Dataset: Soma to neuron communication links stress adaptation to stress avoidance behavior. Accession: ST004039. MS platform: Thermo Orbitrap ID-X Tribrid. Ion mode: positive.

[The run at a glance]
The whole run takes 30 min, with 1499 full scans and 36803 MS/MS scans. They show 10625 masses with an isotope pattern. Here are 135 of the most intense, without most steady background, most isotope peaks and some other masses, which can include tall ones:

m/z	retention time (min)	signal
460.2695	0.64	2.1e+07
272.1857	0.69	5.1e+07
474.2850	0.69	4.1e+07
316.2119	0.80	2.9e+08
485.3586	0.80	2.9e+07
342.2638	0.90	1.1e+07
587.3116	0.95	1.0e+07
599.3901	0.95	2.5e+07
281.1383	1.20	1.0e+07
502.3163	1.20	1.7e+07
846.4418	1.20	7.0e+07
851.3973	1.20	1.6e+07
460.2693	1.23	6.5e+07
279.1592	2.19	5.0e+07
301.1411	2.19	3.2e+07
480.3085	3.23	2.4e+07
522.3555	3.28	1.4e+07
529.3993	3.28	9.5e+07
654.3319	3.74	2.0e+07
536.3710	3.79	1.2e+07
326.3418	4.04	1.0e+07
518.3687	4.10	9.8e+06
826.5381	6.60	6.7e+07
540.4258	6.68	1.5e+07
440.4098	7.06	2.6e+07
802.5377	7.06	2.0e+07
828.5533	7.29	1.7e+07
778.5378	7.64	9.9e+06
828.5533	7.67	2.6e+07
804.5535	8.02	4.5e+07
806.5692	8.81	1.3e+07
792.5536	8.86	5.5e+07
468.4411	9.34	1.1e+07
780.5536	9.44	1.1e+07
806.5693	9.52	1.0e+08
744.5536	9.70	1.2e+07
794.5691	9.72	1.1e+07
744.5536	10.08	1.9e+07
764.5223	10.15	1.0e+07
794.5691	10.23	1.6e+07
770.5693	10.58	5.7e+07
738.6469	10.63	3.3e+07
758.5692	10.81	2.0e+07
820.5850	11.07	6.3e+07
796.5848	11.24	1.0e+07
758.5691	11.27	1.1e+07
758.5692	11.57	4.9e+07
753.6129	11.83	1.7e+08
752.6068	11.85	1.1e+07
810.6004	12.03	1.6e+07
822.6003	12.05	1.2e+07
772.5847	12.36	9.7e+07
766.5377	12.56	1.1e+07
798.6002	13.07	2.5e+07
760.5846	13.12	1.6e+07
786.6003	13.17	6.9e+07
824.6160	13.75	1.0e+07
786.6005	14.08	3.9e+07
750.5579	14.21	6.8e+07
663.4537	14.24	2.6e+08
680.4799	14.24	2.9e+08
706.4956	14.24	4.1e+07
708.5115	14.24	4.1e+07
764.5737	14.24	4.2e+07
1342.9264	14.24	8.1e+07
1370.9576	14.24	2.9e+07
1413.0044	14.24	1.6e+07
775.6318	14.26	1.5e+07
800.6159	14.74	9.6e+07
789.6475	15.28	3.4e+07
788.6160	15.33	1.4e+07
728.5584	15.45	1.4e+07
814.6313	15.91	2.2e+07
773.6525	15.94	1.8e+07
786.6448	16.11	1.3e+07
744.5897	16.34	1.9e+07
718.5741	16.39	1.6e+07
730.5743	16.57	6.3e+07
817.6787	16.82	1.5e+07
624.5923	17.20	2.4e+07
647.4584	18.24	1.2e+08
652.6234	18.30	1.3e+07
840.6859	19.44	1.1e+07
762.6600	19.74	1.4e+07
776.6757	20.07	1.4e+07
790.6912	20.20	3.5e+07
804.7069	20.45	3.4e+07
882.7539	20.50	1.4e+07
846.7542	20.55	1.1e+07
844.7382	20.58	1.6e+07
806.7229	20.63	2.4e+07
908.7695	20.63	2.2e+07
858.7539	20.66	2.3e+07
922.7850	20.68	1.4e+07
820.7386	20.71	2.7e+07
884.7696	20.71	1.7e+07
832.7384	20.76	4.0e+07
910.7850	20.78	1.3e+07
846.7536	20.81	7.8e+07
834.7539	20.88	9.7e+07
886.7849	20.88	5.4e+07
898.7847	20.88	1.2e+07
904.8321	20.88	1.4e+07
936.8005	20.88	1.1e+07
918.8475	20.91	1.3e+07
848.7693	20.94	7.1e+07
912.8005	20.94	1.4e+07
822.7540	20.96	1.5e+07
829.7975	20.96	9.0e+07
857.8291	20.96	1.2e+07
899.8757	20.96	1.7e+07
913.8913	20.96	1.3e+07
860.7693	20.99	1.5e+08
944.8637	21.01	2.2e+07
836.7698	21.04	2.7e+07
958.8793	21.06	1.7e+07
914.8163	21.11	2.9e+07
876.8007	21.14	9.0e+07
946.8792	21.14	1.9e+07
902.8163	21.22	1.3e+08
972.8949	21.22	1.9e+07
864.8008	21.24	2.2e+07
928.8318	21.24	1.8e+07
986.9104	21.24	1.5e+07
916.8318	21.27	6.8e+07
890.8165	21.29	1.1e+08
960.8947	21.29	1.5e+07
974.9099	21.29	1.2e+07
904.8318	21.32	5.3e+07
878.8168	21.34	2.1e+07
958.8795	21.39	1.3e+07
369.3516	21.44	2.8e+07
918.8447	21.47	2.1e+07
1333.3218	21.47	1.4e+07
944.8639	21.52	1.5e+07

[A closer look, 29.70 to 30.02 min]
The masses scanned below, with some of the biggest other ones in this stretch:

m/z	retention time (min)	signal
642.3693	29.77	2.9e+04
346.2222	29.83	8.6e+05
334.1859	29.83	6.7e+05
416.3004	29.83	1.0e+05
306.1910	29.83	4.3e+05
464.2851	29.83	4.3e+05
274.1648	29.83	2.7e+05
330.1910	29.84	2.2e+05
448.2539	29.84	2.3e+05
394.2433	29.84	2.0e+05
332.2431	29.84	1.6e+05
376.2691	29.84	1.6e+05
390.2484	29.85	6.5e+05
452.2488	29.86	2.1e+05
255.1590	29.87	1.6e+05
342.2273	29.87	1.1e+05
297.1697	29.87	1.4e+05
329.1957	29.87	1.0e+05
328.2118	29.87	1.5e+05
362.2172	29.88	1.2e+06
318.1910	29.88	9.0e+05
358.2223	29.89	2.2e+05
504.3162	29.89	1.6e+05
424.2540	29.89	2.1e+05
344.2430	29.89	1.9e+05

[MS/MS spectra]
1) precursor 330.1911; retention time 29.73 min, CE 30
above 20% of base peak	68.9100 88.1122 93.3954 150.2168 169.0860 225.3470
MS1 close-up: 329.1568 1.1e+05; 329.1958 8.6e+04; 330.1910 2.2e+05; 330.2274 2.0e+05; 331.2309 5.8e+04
Ion formula probably C16H28NO6+. Some main peaks are unassigned, so the spectrum may be mixed. The spectrum may be mixed.

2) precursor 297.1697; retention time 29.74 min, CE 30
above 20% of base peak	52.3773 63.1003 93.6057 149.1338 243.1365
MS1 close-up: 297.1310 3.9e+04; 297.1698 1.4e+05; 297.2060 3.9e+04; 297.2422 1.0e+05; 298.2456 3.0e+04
Ion formula probably C16H25O5+. Another ion of the same compound would help confirm this. Some main peaks are unassigned, so the spectrum may be mixed. The spectrum may be mixed.

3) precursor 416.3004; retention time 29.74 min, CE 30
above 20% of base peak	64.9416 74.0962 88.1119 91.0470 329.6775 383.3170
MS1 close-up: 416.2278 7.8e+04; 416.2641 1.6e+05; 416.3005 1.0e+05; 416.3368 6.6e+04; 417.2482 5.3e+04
Ion formula probably C22H42NO6+. A better scan would help confirm this. (p = 0.71) The spectrum may be mixed.
Assigned peaks: 74.0962: C4H12N+; 88.1119: C5H14N+

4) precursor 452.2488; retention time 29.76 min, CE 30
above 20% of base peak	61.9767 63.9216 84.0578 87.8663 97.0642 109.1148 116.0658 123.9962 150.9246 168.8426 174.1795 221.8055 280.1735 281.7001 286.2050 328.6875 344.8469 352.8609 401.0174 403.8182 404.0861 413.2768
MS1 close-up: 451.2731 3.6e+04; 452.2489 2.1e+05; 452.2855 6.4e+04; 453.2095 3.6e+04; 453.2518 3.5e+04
Ion formula probably C20H38NO10+. Another ion of the same compound would help confirm this. Some main peaks are unassigned, so the spectrum may be mixed.

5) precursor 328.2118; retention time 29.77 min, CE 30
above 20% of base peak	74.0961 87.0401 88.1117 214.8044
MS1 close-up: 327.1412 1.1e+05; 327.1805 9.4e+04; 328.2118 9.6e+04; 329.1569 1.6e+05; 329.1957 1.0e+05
Ion formula probably C17H30NO5+. (p = 0.73) The spectrum may be mixed.
Assigned peaks: 74.0961: C4H12N+; 88.1117: C5H14N+

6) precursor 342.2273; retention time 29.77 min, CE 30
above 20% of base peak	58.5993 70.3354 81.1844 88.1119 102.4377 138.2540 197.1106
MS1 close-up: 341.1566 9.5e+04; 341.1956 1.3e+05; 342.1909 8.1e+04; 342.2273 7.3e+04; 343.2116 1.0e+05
Ion formula probably C18H32NO5+. A better scan would help confirm this. Some main peaks are unassigned, so the spectrum may be mixed. The spectrum may be mixed.

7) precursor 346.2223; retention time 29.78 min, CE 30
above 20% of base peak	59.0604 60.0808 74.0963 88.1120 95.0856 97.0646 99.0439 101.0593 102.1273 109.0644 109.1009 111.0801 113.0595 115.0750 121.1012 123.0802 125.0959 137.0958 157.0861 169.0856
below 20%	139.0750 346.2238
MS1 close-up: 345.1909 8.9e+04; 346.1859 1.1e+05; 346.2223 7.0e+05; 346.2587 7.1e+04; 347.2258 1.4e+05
Ion formula probably C17H32NO6+. A better scan would help confirm this. (p = 0.78).
Assigned peaks: 60.0808: C3H10N+; 74.0963: C4H12N+; 88.1120: C5H14N+; 95.0856: C7H11+; 97.0646: C6H9O+; 99.0439: C5H7O2+; 101.0593: C5H9O2+; 102.1273: C6H16N+; 109.0644: C7H9O+; 109.1009: C8H13+; 111.0801: C7H11O+; 113.0595: C6H9O2+; 115.0750: C6H11O2+; 121.1012: C9H13+; 123.0802: C8H11O+; 125.0959: C8H13O+; 137.0958: C9H13O+; 139.0750: C8H11O2+; 157.0861: C8H13O3+ (C9H19NO3 lost); 169.0856: C9H13O3+ (C8H19NO3 lost); 346.2238: C17H32NO6+ precursor

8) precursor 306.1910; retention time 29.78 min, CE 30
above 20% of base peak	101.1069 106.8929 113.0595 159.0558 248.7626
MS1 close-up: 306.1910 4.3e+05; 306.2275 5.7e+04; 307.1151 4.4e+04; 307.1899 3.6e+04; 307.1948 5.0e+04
The ion is C14H28NO6+. A better scan would help confirm this. Some main peaks are unassigned, so the spectrum may be mixed.

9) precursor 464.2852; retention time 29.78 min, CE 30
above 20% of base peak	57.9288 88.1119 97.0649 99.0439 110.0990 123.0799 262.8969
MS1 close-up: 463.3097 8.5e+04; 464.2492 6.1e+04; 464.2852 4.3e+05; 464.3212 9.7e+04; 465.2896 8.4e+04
Ion formula probably C22H42NO9+. Another ion of the same compound would help confirm this. (p = 0.69).
Assigned peaks: 88.1119: C5H14N+; 97.0649: C6H9O+; 99.0439: C5H7O2+; 123.0799: C8H11O+

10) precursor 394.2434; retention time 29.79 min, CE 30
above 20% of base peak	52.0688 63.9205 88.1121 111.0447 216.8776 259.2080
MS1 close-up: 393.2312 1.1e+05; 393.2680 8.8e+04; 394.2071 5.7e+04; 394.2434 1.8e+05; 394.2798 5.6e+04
Ion formula probably C18H36NO8+. Another ion of the same compound would help confirm this. Some main peaks are unassigned, so the spectrum may be mixed.

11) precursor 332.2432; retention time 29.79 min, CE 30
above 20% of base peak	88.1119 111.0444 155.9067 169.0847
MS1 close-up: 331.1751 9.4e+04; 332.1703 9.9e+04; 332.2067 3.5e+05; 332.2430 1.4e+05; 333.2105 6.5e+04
Ion formula probably C17H34NO5+. A better scan would help confirm this. (p = 0.87) The spectrum may be mixed.
Assigned peaks: 88.1119: C5H14N+; 111.0444: C6H7O2+; 169.0847: C9H13O3+

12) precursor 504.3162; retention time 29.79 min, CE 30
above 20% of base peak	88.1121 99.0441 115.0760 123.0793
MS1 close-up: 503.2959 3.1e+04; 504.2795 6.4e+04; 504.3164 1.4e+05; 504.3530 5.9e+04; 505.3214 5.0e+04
Ion formula probably C25H46NO9+. (p = 0.64) The spectrum may be mixed.
Candidates for C25H45NO9 [M+H]+, with the chance of each: Pederin, C=C1CC(OC)(C(O)C(=O)NC(OC)C2CC(O)C(C)(C)C(CC(COC)OC)O2)OC(C)C1C, p=50%; other, p=50%
Assigned peaks: 88.1121: C5H14N+; 99.0441: C5H7O2+; 115.0760: C6H11O2+; 123.0793: C8H11O+

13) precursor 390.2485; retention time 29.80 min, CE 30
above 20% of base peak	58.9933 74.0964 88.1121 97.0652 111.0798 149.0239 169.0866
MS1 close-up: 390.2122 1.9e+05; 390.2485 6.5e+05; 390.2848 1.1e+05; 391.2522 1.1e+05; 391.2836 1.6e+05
Ion formula probably C19H36NO7+. (p = 0.69).
Assigned peaks: 74.0964: C4H12N+; 88.1121: C5H14N+; 97.0652: C6H9O+; 111.0798: C7H11O+; 149.0239: C8H5O3+; 169.0866: C9H13O3+

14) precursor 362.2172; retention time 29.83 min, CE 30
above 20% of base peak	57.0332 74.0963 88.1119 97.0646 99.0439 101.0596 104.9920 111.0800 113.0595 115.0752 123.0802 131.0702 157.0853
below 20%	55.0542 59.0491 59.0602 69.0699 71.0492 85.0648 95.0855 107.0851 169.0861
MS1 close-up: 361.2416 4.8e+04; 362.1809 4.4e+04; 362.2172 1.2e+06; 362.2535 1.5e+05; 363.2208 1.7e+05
The ion is C17H32NO7+. (p = 0.98).
Assigned peaks: 55.0542: C4H7+; 57.0332: C3H5O+; 59.0491: C3H7O+; 69.0699: C5H9+; 71.0492: C4H7O+; 85.0648: C5H9O+; 95.0855: C7H11+; 97.0646: C6H9O+; 99.0439: C5H7O2+; 101.0596: C5H9O2+; 107.0851: C8H11+; 111.0800: C7H11O+; 113.0595: C6H9O2+; 115.0752: C6H11O2+; 123.0802: C8H11O+; 131.0702: C6H11O3+; 157.0853: C8H13O3+; 169.0861: C9H13O3+ (C8H19NO4 lost)

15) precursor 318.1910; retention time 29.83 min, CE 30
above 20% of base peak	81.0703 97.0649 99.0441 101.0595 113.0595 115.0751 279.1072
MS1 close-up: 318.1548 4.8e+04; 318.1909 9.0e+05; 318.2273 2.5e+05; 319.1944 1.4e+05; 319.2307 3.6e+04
Ion formula probably C15H28NO6+. (p = 0.87).
Assigned peaks: 81.0703: C6H9+; 97.0649: C6H9O+; 99.0441: C5H7O2+; 101.0595: C5H9O2+; 113.0595: C6H9O2+; 115.0751: C6H11O2+

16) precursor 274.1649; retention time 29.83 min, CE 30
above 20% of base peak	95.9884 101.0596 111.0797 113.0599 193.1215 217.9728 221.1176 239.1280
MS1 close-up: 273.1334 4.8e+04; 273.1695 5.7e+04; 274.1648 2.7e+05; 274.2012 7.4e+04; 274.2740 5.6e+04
Ion C13H24NO5+, likely [M+NH4]+ of C13H20O5; structure open. (p = 0.94).
Assigned peaks: 101.0596: C5H9O2+ (C8H15NO3 lost); 111.0797: C7H11O+ (C6H13NO4 lost); 113.0599: C6H9O2+ (C7H15NO3 lost); 193.1215: C12H17O2+; 221.1176: C13H17O3+ (2 H2O + NH3 lost); 239.1280: C13H19O4+ (H2O + NH3 lost)

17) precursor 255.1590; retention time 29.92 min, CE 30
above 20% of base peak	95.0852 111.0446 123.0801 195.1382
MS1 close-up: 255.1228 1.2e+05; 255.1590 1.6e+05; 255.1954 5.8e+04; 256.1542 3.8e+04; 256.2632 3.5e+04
The ion is C14H23O4+. (p = 0.93).
Assigned peaks: 95.0852: C7H11+ (C7H12O4 lost); 111.0446: C6H7O2+ (C8H16O2 lost); 123.0801: C8H11O+ (C6H12O3 lost); 195.1382: C12H19O2+ (C2H4O2 lost)

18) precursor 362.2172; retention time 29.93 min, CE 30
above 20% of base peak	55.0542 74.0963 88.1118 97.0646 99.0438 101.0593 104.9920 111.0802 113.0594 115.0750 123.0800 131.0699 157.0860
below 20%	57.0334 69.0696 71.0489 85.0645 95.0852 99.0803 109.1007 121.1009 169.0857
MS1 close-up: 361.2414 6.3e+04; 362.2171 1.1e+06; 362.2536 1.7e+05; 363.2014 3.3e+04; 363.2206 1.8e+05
The ion is C17H32NO7+. (p = 0.98).
Assigned peaks: 55.0542: C4H7+; 57.0334: C3H5O+; 69.0696: C5H9+; 71.0489: C4H7O+; 85.0645: C5H9O+; 95.0852: C7H11+; 97.0646: C6H9O+; 99.0438: C5H7O2+; 99.0803: C6H11O+; 101.0593: C5H9O2+; 109.1007: C8H13+; 111.0802: C7H11O+; 113.0594: C6H9O2+; 115.0750: C6H11O2+; 121.1009: C9H13+; 123.0800: C8H11O+; 131.0699: C6H11O3+; 157.0860: C8H13O3+; 169.0857: C9H13O3+ (C8H19NO4 lost)

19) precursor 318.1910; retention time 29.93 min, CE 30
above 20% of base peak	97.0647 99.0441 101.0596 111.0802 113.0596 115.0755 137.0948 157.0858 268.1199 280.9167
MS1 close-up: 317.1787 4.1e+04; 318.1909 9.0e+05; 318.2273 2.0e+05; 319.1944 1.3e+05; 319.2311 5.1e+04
Ion C15H28NO6+, likely [M+NH4]+ of C15H24O6; structure open. (p = 0.89).
Assigned peaks: 97.0647: C6H9O+; 99.0441: C5H7O2+; 101.0596: C5H9O2+; 111.0802: C7H11O+; 113.0596: C6H9O2+; 115.0755: C6H11O2+; 157.0858: C8H13O3+ (C7H15NO3 lost)

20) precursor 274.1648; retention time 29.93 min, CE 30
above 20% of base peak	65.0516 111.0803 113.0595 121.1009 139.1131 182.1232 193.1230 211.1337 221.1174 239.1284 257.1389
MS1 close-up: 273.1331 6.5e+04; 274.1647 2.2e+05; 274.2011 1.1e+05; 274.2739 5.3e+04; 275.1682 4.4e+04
[M+NH4]+ of C13H20O5; best candidate, uncertain: CC1CC(C)(C2OC(=O)C(C)C(O)C2C)OC1=O. (p = 0.62).
Candidates for C13H20O5 [M+NH4]+, with the chance of each: CC1CC(C)(C2OC(=O)C(C)C(O)C2C)OC1=O, p=62%; CC(=O)C1(C)CC2(O)CC(C)(C(C)=O)OC2(C)O1, p=4%; other, p=34%
Assigned peaks: 111.0803: C7H11O+ (C6H13NO4 lost); 113.0595: C6H9O2+ (C7H15NO3 lost); 121.1009: C9H13+ (C4H11NO5 lost); 221.1174: C13H17O3+ (2 H2O + NH3 lost); 239.1284: C13H19O4+ (H2O + NH3 lost); 257.1389: C13H21O5+ (NH3 lost)

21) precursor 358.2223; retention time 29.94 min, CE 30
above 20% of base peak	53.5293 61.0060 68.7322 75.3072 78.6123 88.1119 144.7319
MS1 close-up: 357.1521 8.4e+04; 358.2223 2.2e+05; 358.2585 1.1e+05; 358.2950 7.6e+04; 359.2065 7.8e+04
Ion formula probably C18H32NO6+. Another ion of the same compound would help confirm this. Some main peaks are unassigned, so the spectrum may be mixed. The spectrum may be mixed.

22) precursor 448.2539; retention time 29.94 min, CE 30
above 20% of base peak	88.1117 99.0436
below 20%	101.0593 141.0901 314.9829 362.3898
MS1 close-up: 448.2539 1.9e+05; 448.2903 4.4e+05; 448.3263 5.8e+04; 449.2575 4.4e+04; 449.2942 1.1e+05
Fragments with one fitting formula: 101.0593 C5H9O2+, 99.0436 C5H7O2+, 88.1117 C5H14N+. The spectrum may be mixed.

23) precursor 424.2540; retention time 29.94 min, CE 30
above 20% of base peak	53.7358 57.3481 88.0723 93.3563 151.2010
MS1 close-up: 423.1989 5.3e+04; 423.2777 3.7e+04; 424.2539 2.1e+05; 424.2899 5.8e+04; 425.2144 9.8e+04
Ion formula probably C19H38NO9+. Another ion of the same compound would help confirm this. Some main peaks are unassigned, so the spectrum may be mixed.

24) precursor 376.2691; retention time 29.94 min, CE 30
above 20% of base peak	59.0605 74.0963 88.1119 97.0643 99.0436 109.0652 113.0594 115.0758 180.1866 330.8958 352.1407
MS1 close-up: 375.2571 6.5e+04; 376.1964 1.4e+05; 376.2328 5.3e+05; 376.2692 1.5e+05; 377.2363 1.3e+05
Ion formula probably C19H38NO6+. A better scan would help confirm this. (p = 0.90) The spectrum may be mixed.
Assigned peaks: 74.0963: C4H12N+; 88.1119: C5H14N+; 97.0643: C6H9O+; 99.0436: C5H7O2+; 109.0652: C7H9O+; 113.0594: C6H9O2+; 115.0758: C6H11O2+

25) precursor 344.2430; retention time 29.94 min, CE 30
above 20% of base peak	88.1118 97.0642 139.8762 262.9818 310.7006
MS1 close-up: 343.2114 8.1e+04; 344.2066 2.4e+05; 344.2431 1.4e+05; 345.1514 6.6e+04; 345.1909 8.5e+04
The ion is C18H34NO5+. (p = 0.93).
Assigned peaks: 88.1118: C5H14N+; 97.0642: C6H9O+

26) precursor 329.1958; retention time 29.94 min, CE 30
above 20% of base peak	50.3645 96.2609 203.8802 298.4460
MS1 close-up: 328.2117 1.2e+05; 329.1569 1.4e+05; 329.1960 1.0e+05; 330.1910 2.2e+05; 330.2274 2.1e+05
Ion formula probably C17H29O6+. Another ion of the same compound would help confirm this. Some main peaks are unassigned, so the spectrum may be mixed. The spectrum may be mixed.

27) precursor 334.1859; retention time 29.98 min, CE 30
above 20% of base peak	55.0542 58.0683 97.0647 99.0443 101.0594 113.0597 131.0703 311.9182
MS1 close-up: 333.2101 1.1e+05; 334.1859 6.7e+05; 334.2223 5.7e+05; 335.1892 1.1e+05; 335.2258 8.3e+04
The ion is C15H28NO7+. (p = 0.97).
Assigned peaks: 55.0542: C4H7+; 97.0647: C6H9O+; 99.0443: C5H7O2+; 101.0594: C5H9O2+; 113.0597: C6H9O2+; 131.0703: C6H11O3+

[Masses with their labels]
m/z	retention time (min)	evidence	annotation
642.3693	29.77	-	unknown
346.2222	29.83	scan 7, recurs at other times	tentatively C17H32NO6+ (perhaps background, or a peak's tail)
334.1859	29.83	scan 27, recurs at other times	C15H28NO7+ (perhaps background, or a peak's tail)
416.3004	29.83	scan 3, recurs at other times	tentatively C22H42NO6+ (the spectrum may be mixed) (perhaps background, or a peak's tail)
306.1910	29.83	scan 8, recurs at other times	probably C14H28NO6+ (the spectrum may be mixed) (perhaps background, or a peak's tail)
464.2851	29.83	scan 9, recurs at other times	tentatively C22H42NO9+ (perhaps background, or a peak's tail)
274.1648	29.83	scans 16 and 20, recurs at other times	tentatively CC1CC(C)(C2OC(=O)C(C)C(O)C2C)OC1=O, C13H20O5 [M+NH4]+ (perhaps background, or a peak's tail)
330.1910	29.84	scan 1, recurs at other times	tentatively C16H28NO6+ (the spectrum may be mixed) (perhaps background, or a peak's tail)
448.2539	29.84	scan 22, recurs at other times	unknown (perhaps background, or a peak's tail)
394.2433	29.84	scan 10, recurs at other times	tentatively C18H36NO8+ (the spectrum may be mixed) (perhaps background, or a peak's tail)
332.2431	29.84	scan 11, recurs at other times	tentatively C17H34NO5+ (the spectrum may be mixed) (perhaps background, or a peak's tail)
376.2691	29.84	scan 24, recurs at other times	tentatively C19H38NO6+ (the spectrum may be mixed) (perhaps background, or a peak's tail)
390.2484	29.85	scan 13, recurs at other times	tentatively C19H36NO7+ (perhaps background, or a peak's tail)
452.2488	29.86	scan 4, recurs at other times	tentatively C20H38NO10+ (the spectrum may be mixed) (perhaps background, or a peak's tail)
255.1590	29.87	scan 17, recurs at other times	C14H23O4+ (perhaps background, or a peak's tail)
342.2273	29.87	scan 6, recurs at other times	tentatively C18H32NO5+ (the spectrum may be mixed) (perhaps background, or a peak's tail)
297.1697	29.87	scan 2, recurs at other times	tentatively C16H25O5+ (the spectrum may be mixed) (perhaps background, or a peak's tail)
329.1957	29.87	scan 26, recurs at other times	tentatively C17H29O6+ (the spectrum may be mixed) (perhaps background, or a peak's tail)
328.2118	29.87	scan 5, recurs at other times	tentatively C17H30NO5+ (the spectrum may be mixed) (perhaps background, or a peak's tail)
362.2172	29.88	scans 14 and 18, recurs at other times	C17H32NO7+ (perhaps background, or a peak's tail)
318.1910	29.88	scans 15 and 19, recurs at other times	probably C15H24O6 [M+NH4]+ (perhaps background, or a peak's tail)
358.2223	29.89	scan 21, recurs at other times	tentatively C18H32NO6+ (the spectrum may be mixed) (perhaps background, or a peak's tail)
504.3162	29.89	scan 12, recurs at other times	tentatively C25H46NO9+ (the spectrum may be mixed) (perhaps background, or a peak's tail)
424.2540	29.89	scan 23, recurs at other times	tentatively C19H38NO9+ (the spectrum may be mixed) (perhaps background, or a peak's tail)
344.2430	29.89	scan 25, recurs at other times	C18H34NO5+ (perhaps background, or a peak's tail)